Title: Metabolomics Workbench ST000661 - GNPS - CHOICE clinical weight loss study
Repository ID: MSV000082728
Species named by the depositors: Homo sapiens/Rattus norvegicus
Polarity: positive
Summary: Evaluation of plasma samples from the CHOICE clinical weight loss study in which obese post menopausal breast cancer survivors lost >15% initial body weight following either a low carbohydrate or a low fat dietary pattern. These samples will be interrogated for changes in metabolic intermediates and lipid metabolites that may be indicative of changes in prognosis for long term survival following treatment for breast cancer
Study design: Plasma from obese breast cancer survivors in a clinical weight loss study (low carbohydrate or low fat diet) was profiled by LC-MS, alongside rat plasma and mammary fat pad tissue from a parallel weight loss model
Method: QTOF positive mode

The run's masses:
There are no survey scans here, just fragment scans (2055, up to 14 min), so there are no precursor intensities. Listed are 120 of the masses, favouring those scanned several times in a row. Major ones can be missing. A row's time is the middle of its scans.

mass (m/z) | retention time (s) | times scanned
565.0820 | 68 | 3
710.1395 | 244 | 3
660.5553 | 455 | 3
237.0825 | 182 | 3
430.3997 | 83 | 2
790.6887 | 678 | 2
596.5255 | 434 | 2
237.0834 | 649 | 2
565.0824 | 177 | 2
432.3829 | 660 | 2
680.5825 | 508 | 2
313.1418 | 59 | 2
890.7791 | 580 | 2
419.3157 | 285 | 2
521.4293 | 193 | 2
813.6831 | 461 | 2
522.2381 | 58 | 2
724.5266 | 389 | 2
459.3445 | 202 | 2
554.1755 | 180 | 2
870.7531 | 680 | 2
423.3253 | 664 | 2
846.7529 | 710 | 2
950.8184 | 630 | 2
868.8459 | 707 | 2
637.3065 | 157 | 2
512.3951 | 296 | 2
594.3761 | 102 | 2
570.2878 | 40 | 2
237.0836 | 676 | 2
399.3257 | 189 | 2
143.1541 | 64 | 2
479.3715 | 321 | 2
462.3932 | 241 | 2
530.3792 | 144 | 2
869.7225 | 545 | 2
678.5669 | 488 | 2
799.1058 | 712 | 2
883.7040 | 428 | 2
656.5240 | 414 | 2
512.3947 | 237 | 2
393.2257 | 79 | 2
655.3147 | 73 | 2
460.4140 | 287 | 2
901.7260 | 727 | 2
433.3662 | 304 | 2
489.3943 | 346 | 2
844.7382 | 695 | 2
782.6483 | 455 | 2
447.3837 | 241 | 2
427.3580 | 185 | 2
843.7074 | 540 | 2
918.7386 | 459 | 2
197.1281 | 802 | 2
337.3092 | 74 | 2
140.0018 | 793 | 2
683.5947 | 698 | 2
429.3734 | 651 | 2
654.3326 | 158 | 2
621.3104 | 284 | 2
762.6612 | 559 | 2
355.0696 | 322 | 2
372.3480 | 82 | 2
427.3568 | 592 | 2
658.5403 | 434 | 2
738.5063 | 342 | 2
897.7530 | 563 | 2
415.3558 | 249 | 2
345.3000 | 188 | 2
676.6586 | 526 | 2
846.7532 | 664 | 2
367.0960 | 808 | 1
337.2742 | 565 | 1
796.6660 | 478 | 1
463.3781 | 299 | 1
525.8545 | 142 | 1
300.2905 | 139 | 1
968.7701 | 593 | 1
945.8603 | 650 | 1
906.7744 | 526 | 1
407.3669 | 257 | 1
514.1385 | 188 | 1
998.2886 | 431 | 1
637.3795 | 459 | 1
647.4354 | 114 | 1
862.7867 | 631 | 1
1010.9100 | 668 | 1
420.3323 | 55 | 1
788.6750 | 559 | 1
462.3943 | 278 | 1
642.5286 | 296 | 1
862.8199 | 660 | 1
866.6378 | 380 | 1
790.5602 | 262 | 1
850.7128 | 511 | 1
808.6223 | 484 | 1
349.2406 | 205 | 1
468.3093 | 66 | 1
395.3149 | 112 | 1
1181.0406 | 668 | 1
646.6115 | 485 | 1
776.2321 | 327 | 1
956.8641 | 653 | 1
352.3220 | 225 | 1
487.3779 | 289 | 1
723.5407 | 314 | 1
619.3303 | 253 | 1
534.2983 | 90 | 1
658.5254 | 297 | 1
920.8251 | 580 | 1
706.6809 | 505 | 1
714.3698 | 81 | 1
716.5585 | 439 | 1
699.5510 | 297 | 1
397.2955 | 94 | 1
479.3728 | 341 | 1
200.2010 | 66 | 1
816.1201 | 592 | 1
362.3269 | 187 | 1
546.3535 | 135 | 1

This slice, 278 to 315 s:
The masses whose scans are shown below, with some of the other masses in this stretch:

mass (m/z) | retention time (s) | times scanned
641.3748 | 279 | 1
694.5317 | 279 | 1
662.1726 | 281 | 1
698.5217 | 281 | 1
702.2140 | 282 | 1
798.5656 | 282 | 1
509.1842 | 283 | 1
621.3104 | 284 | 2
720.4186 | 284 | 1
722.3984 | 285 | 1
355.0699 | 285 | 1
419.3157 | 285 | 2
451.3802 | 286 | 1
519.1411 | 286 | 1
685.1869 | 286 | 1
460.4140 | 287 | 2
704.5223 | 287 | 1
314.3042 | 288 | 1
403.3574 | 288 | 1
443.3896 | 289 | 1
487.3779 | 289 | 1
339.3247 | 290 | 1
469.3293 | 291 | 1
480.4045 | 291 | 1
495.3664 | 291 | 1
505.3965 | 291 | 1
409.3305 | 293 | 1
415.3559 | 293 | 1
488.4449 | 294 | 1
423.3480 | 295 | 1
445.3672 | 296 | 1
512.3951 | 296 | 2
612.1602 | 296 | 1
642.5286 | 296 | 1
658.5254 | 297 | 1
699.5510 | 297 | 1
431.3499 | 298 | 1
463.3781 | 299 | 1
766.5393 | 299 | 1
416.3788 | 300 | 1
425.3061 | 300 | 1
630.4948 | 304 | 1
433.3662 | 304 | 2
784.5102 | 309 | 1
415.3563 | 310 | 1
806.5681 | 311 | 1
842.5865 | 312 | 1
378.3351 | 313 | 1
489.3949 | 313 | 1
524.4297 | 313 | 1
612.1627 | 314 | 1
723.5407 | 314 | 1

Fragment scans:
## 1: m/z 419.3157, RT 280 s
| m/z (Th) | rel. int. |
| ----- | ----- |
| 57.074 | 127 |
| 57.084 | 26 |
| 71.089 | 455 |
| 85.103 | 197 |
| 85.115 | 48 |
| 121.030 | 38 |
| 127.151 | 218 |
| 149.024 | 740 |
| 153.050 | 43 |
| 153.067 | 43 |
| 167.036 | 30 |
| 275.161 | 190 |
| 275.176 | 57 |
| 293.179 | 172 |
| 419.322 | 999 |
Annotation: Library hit: Bis(3,5,5-trimethylhexyl) phthalate; C26H42O4; [M+H]+; CC(CCOC(=O)c1ccccc1C(=O)OCCC(C)CC(C)(C)C)CC(C)(C)C. Stereochemistry is not determined.
Fragment ions: 149.024 = C8H5O3+ | 419.322 = C26H43O4+ precursor

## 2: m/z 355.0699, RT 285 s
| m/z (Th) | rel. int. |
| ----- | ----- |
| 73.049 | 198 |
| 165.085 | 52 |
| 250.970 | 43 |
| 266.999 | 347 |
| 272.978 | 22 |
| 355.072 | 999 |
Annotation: Likely siloxane background ion. (p = 0.95)

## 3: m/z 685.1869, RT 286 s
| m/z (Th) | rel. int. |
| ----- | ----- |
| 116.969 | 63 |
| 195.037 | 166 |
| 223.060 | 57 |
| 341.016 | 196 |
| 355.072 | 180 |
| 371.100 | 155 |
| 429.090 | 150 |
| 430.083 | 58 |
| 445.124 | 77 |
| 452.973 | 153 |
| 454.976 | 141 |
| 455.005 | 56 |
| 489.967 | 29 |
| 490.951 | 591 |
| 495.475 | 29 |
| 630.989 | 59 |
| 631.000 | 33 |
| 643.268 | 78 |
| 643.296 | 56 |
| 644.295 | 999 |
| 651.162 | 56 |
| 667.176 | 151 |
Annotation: Likely siloxane background ion. A better scan would help confirm this. (p = 0.93)

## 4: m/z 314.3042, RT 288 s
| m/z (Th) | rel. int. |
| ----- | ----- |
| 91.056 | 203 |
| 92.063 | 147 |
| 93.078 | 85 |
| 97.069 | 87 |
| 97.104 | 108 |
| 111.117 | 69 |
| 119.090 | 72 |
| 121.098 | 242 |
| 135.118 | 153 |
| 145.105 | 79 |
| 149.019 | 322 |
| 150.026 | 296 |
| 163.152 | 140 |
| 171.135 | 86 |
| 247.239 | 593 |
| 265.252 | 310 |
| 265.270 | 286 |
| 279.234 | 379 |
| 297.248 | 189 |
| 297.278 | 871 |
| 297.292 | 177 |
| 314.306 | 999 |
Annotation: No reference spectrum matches. No confident formula. Losses from the precursor: NH3 to 297.278. Low-mass fragments fit 111.117 C8H15+.

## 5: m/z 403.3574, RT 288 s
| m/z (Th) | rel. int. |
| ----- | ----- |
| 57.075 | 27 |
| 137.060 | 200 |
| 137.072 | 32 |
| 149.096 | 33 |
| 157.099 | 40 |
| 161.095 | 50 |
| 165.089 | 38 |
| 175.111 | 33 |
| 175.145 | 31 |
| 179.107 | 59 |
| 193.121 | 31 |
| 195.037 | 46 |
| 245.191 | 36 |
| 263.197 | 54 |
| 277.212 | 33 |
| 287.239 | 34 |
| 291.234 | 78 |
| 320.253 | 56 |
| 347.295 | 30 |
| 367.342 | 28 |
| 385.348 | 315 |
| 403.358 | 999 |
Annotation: Likely formula C27H46O2 ([M+H]+, ion C27H47O2+). (p = 0.76). Class: Steroids and steroid derivatives.
Fragment ions: 137.060 = C8H9O2+ | 149.096 = C10H13O+ | 175.111 = C12H15O+ | 179.107 = C11H15O2+ | 245.191 = C17H25O+ (loss of C10H22O) | 347.295 = C23H39O2+ (loss of C4H8) | 385.348 = C27H45O+ (loss of H2O) | 403.358 = C27H47O2+ precursor
Ranked candidates: 5Alpha-Cholestan-3Beta-Ol-6-One, CC(C)CCCC(C)C1CCC2C3CC(=O)C4CC(O)CCC4(C)C3CCC12C as [M+H]+, p=0.08 | Cholestane-3,5,6-triol, CC(C)CCCC(C)C1CCC2C3CC(O)C4(O)CC(O)CCC4(C)C3CCC12C as [M+H-H2O]+, p=0.06 | CC(C)CCCC(C)C1CC(O)C2C3=C(CCC12C)C1(C)CCC(O)CC1CC3 as [M+H]+, p=0.04 | none of these, p=0.82

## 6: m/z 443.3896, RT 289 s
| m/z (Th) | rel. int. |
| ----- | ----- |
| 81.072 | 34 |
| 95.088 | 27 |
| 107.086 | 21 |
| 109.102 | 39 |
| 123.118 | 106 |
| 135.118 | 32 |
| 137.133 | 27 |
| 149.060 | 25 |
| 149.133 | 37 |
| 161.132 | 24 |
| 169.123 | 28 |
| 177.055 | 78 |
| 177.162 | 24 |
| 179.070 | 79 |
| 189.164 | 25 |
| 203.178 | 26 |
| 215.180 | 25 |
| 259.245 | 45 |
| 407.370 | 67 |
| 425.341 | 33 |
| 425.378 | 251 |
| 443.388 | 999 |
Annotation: Composition C30H51O2+; not identified further. (p = 0.98).
Fragment ions: 107.086 = C8H11+ | 109.102 = C8H13+ | 123.118 = C9H15+ | 135.118 = C10H15+ | 137.133 = C10H17+ | 149.060 = C9H9O2+ | 149.133 = C11H17+ | 169.123 = C10H17O2+ | 189.164 = C14H21+ | 215.180 = C16H23+ | 407.370 = C30H47+ (loss of 2 H2O) | 425.378 = C30H49O+ (loss of H2O) | 443.388 = C30H51O2+ precursor

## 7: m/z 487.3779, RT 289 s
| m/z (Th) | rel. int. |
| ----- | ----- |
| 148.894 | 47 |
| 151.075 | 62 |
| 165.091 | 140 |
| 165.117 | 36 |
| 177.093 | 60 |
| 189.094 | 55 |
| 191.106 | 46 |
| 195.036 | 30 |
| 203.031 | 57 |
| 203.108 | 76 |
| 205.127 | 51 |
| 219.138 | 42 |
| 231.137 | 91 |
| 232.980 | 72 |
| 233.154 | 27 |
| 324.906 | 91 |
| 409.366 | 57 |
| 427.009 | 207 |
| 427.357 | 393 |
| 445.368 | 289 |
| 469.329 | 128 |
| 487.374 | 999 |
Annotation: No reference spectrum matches. No confident formula. Losses from the precursor: C2H2O to 445.368, C2H4O2 to 427.357.

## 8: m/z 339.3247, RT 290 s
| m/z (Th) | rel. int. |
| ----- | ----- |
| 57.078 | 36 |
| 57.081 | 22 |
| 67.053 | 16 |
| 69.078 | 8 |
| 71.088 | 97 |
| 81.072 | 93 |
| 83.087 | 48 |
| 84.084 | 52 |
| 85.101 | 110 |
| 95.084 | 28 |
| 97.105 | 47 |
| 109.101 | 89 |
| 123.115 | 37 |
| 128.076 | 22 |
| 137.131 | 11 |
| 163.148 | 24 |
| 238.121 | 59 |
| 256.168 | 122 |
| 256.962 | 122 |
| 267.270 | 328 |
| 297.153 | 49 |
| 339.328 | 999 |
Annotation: Tentative composition C22H43O2+.

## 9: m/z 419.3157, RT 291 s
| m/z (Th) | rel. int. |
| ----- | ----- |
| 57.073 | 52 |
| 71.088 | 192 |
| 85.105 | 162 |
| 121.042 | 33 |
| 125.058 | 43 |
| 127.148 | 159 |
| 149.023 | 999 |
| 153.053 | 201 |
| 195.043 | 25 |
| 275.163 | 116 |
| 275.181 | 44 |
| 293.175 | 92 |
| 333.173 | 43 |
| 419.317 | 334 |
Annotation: Likely formula C26H42O4 ([M+H]+, ion C26H43O4+). (p = 0.81). Class: Benzene and substituted derivatives. A better scan would help confirm this.
Fragment ions: 127.148 = C9H19+ | 149.023 = C8H5O3+ | 293.175 = C17H25O4+ (loss of C9H18) | 419.317 = C26H43O4+ precursor
Ranked candidates for C26H42O4 [M+H]+: Diisononyl phthalate, CC(C)CCCCCCOC(=O)c1ccccc1C(=O)OCCCCCCC(C)C, p=0.12 | bis(3,4,4-trimethylhexyl) benzene-1,2-dicarboxylate, CCC(C)(C)C(C)CCOC(=O)c1ccccc1C(=O)OCCC(C)C(C)(C)CC, p=0.07 | Dinonyl phthalate, CCCCCCCCCOC(=O)c1ccccc1C(=O)OCCCCCCCCC, p=0.07 | bis(4,6-dimethylheptyl) benzene-1,2-dicarboxylate, CC(C)CC(C)CCCOC(=O)c1ccccc1C(=O)OCCCC(C)CC(C)C, p=0.06 | Octyl decyl phthalate, CCCCCCCCCCOC(=O)c1ccccc1C(=O)OCCCCCCCC, p=0.06 | none of these, p=0.62

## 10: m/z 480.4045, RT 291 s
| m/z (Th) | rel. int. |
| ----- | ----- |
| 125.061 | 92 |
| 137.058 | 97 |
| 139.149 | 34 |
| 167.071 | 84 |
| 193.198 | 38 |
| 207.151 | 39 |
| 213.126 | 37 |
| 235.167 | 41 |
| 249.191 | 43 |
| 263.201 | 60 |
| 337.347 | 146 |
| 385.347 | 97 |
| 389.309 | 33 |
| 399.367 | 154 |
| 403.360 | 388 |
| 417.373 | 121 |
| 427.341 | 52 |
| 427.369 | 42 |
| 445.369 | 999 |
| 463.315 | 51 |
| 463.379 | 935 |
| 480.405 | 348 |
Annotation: Composition C29H54NO4+; not identified further. (p = 0.99).
Fragment ions: 167.071 = C9H11O3+ | 263.201 = C17H27O2+ | 337.347 = C23H45O+ (loss of C6H9NO3) | 385.347 = C27H45O+ | 403.360 = C27H47O2+ (loss of C2H7NO2) | 417.373 = C28H49O2+ (loss of CH5NO2) | 445.369 = C29H49O3+ (loss of H2O + NH3) | 463.379 = C29H51O4+ (loss of NH3) | 480.405 = C29H54NO4+ precursor

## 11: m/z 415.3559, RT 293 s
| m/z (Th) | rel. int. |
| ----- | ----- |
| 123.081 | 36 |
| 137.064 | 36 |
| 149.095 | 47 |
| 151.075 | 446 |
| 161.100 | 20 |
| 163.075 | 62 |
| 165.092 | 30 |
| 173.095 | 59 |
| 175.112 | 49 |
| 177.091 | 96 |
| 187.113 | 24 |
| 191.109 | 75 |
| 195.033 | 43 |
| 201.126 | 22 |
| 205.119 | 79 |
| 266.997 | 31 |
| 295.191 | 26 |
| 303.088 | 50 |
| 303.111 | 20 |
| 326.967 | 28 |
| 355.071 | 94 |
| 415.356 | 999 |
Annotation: Tentative composition C28H47O2+. The call may need more than this one scan.

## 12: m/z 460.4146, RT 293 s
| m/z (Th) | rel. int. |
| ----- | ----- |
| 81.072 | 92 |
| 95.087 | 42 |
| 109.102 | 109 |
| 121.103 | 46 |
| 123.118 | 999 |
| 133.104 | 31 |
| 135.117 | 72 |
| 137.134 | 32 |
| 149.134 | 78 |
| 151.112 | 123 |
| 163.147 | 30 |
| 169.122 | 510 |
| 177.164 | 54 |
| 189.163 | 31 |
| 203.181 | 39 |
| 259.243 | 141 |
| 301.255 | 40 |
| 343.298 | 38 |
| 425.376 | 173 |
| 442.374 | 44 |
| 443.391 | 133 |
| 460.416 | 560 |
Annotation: Composition C30H54NO2+; not identified further. (p = 1.00).
Fragment ions: 109.102 = C8H13+ | 123.118 = C9H15+ | 135.117 = C10H15+ | 149.134 = C11H17+ | 151.112 = C10H15O+ | 169.122 = C10H17O2+ | 177.164 = C13H21+ | 259.243 = C19H31+ | 425.376 = C30H49O+ (loss of H2O + NH3) | 443.391 = C30H51O2+ (loss of NH3) | 460.416 = C30H54NO2+ precursor

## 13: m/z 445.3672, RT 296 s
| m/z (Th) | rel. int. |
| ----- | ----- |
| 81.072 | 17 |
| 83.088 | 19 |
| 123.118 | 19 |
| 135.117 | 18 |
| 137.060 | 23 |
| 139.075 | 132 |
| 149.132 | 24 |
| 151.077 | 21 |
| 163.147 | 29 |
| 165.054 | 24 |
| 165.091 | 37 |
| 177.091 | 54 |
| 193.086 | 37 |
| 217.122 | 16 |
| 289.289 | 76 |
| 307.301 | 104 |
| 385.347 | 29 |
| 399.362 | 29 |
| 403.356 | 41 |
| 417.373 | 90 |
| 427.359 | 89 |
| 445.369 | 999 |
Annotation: Composition C29H49O3+; not identified further. (p = 0.98).
Fragment ions: 123.118 = C9H15+ | 135.117 = C10H15+ | 137.060 = C8H9O2+ | 139.075 = C8H11O2+ | 149.132 = C11H17+ | 165.054 = C9H9O3+ | 165.091 = C10H13O2+ | 177.091 = C11H13O2+ | 193.086 = C11H13O3+ | 217.122 = C14H17O2+ | 289.289 = C21H37+ (loss of C8H12O3) | 307.301 = C21H39O+ (loss of C8H10O2) | 385.347 = C27H45O+ (loss of C2H4O2) | 399.362 = C28H47O+ (loss of CH2O2) | 403.356 = C27H47O2+ (loss of C2H2O) | 417.373 = C28H49O2+ (loss of CO) | 427.359 = C29H47O2+ (loss of H2O) | 445.369 = C29H49O3+ precursor

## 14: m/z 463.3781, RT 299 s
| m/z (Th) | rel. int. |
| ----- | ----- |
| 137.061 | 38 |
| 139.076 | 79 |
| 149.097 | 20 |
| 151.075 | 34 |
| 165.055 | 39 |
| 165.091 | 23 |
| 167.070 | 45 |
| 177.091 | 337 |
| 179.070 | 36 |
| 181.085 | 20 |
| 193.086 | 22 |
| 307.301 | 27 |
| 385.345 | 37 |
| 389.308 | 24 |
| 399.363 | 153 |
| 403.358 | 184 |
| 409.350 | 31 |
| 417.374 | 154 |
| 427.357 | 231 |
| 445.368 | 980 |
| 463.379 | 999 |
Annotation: Composition C29H51O4+; not identified further. (p = 1.00).
Fragment ions: 139.076 = C8H11O2+ | 167.070 = C9H11O3+ | 177.091 = C11H13O2+ | 399.363 = C28H47O+ (loss of CH2O2 + H2O) | 403.358 = C27H47O2+ (loss of C2H4O2) | 417.374 = C28H49O2+ (loss of CH2O2) | 427.357 = C29H47O2+ (loss of 2 H2O) | 445.368 = C29H49O3+ (loss of H2O) | 463.379 = C29H51O4+ precursor

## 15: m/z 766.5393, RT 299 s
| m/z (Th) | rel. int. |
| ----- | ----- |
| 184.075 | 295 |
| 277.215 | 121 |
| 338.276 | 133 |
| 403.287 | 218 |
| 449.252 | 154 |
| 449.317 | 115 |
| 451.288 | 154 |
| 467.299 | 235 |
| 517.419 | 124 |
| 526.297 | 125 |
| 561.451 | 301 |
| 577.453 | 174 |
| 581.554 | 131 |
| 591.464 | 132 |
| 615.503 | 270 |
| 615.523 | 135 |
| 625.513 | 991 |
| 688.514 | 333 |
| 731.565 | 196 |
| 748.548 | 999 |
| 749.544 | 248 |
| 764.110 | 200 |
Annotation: Tentative composition C43H77NO8P+.

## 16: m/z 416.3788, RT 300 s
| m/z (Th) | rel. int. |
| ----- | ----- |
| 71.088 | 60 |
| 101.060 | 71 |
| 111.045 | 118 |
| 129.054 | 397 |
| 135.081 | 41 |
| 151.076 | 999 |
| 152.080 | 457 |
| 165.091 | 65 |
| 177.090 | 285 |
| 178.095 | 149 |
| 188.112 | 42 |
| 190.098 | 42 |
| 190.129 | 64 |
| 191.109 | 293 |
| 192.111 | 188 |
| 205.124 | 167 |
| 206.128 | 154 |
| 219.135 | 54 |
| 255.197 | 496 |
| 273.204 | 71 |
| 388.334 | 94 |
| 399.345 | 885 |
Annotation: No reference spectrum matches. No confident formula. Low-mass fragments fit 111.045 C6H7O2+, 101.060 C5H9O2+.

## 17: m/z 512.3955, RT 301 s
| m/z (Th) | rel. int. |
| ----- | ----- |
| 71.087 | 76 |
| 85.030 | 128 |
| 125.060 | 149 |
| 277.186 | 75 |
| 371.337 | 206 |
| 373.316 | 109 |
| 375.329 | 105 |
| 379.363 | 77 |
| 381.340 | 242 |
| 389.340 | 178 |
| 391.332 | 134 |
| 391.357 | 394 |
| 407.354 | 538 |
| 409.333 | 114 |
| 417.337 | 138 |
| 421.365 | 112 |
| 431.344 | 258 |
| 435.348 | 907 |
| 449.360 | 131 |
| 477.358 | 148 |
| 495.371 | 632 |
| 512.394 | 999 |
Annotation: Composition C29H54NO6+; not identified further. (p = 0.97).
Fragment ions: 71.087 = C5H11+ | 85.030 = C4H5O2+ | 125.060 = C7H9O2+ | 381.340 = C27H43N+• | 391.357 = C26H47O2+ (loss of C3H7NO4) | 407.354 = C26H47O3+ (loss of C3H7NO3) | 409.333 = C25H45O4+ (loss of C4H9NO2) | 417.337 = C27H45O3+ | 435.348 = C27H47O4+ (loss of C2H7NO2) | 477.358 = C29H49O5+ (loss of H2O + NH3) | 495.371 = C29H51O6+ (loss of NH3) | 512.394 = C29H54NO6+ precursor

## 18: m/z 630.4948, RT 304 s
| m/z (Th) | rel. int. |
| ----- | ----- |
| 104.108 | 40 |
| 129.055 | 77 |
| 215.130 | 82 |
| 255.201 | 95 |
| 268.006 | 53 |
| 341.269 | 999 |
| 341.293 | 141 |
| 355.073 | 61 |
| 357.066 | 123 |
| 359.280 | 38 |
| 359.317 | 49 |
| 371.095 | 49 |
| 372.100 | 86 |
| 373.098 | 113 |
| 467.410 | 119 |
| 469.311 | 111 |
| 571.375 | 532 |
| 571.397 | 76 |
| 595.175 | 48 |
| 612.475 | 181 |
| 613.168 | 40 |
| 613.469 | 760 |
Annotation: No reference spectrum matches. No confident formula. Losses from the precursor: NH3 to 613.469. Low-mass fragments fit 129.055 C6H9O3+.

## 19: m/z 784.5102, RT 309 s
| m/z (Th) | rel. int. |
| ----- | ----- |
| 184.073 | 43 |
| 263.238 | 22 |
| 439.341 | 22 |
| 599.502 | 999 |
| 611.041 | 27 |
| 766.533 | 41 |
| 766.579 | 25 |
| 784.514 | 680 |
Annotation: phosphatidylserine; PS 36:4; C42H74NO10P; [M+H]+. Only the total of carbons and double bonds is known.
Fragment ions: 599.502 = C39H67O4+ (loss of C3H8NO6P) | 784.514 = C42H75NO10P+ precursor

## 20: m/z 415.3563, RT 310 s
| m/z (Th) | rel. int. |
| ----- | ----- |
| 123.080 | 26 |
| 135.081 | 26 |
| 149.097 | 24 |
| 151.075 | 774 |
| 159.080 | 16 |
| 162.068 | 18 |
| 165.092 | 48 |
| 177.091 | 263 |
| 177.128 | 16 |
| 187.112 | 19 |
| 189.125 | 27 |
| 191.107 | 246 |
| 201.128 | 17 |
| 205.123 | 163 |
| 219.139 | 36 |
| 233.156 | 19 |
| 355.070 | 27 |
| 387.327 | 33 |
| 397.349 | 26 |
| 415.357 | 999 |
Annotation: Composition C28H47O2+; not identified further. (p = 0.99).
Fragment ions: 151.075 = C9H11O2+ | 165.092 = C10H13O2+ | 177.091 = C11H13O2+ | 191.107 = C12H15O2+ | 205.123 = C13H17O2+ | 219.139 = C14H19O2+ (loss of C14H28) | 387.327 = C26H43O2+ (loss of C2H4) | 415.357 = C28H47O2+ precursor

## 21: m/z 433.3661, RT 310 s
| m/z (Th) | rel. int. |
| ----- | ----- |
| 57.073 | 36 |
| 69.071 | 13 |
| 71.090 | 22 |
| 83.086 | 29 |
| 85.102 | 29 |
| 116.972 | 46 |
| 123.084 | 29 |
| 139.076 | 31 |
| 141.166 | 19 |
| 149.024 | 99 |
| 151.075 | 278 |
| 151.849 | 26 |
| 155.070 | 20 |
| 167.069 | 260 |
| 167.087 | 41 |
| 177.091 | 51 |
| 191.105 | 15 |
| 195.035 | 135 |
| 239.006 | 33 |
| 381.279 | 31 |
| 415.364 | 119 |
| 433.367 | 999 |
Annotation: Tentative composition C28H49O3+.

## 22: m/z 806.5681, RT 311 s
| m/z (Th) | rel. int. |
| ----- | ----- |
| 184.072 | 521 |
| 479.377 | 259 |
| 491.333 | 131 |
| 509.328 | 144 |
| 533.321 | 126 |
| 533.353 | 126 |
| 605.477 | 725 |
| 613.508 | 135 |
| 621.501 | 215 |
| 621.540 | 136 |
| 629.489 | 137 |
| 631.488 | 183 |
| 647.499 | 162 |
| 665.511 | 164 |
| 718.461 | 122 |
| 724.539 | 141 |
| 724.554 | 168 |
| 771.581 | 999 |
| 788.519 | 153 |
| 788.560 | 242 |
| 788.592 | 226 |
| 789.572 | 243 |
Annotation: phosphatidylcholine; PC 38:6; C46H80NO8P; [M+H]+.
Fragment ions: 479.377 = C32H49NO2+• | 509.328 = C28H48NO5P+• | 621.540 = C39H74O3P+ (loss of C7H7NO5) | 631.488 = C39H68O4P+ (loss of C7H13NO4) | 665.511 = C36H74O8P+ (loss of C10H7N) | 718.461 = C41H67O8P+• | 724.539 = C42H77O7P+• | 788.560 = C46H79NO7P+ (loss of H2O) | 789.572 = C46H80NO7P+•

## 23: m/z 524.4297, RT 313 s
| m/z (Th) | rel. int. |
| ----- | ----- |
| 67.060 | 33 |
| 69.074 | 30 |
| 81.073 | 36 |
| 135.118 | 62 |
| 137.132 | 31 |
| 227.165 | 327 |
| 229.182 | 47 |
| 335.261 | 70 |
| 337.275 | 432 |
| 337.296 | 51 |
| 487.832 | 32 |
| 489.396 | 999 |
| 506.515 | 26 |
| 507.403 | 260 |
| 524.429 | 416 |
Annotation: The fragments point to diacylglycerol: DG 10:1_18:2, C31H54O5, [M+NH4]+.
Fragment ions: 135.118 = C10H15+ | 227.165 = C13H23O3+ | 335.261 = C21H35O3+ (loss of C10H23NO2) | 337.275 = C21H37O3+ (loss of C10H21NO2) | 489.396 = C31H53O4+ (loss of H2O + NH3) | 507.403 = C31H55O5+ (loss of NH3) | 524.429 = C31H58NO5+ precursor

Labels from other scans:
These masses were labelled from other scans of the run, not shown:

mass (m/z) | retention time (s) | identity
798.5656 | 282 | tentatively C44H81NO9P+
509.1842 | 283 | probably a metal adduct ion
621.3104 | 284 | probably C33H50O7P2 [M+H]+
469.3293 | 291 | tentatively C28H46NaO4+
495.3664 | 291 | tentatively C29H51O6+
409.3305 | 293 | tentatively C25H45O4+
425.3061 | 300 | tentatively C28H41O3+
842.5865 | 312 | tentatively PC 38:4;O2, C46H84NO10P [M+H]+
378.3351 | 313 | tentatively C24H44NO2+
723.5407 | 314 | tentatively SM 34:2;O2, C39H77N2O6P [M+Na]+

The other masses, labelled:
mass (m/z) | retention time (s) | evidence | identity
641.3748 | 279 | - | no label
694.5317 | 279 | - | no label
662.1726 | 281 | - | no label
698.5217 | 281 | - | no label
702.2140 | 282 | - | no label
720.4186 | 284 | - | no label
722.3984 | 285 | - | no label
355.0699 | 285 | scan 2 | probably a siloxane background ion
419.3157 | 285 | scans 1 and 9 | putatively Bis(3,5,5-trimethylhexyl) phthalate or an isomer, C26H42O4 [M+H]+, usually a lab contaminant
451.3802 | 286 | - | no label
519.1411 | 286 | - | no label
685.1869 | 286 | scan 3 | probably a siloxane background ion
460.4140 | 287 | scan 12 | C30H54NO2+
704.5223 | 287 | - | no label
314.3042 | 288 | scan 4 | no label
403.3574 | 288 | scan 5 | probably C27H46O2 [M+H]+
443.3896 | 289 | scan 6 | C30H51O2+
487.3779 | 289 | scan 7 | no label
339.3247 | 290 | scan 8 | tentatively C22H43O2+
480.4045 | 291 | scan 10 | C29H54NO4+
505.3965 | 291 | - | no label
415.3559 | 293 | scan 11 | tentatively C28H47O2+
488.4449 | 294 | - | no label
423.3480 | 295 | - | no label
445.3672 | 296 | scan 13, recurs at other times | C29H49O3+ (perhaps background, or a peak's tail)
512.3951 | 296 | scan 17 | C29H54NO6+
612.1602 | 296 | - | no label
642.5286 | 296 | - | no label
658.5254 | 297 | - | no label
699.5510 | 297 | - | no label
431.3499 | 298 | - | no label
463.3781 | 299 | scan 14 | C29H51O4+
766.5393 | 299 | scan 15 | tentatively C43H77NO8P+
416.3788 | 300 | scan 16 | no label
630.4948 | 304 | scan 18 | no label
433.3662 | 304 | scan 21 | tentatively C28H49O3+
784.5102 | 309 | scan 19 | PS 36:4, C42H74NO10P [M+H]+
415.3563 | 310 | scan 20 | C28H47O2+
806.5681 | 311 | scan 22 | PC 38:6, C46H80NO8P [M+H]+
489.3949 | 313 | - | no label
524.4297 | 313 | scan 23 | DG 10:1_18:2, C31H54O5 [M+NH4]+
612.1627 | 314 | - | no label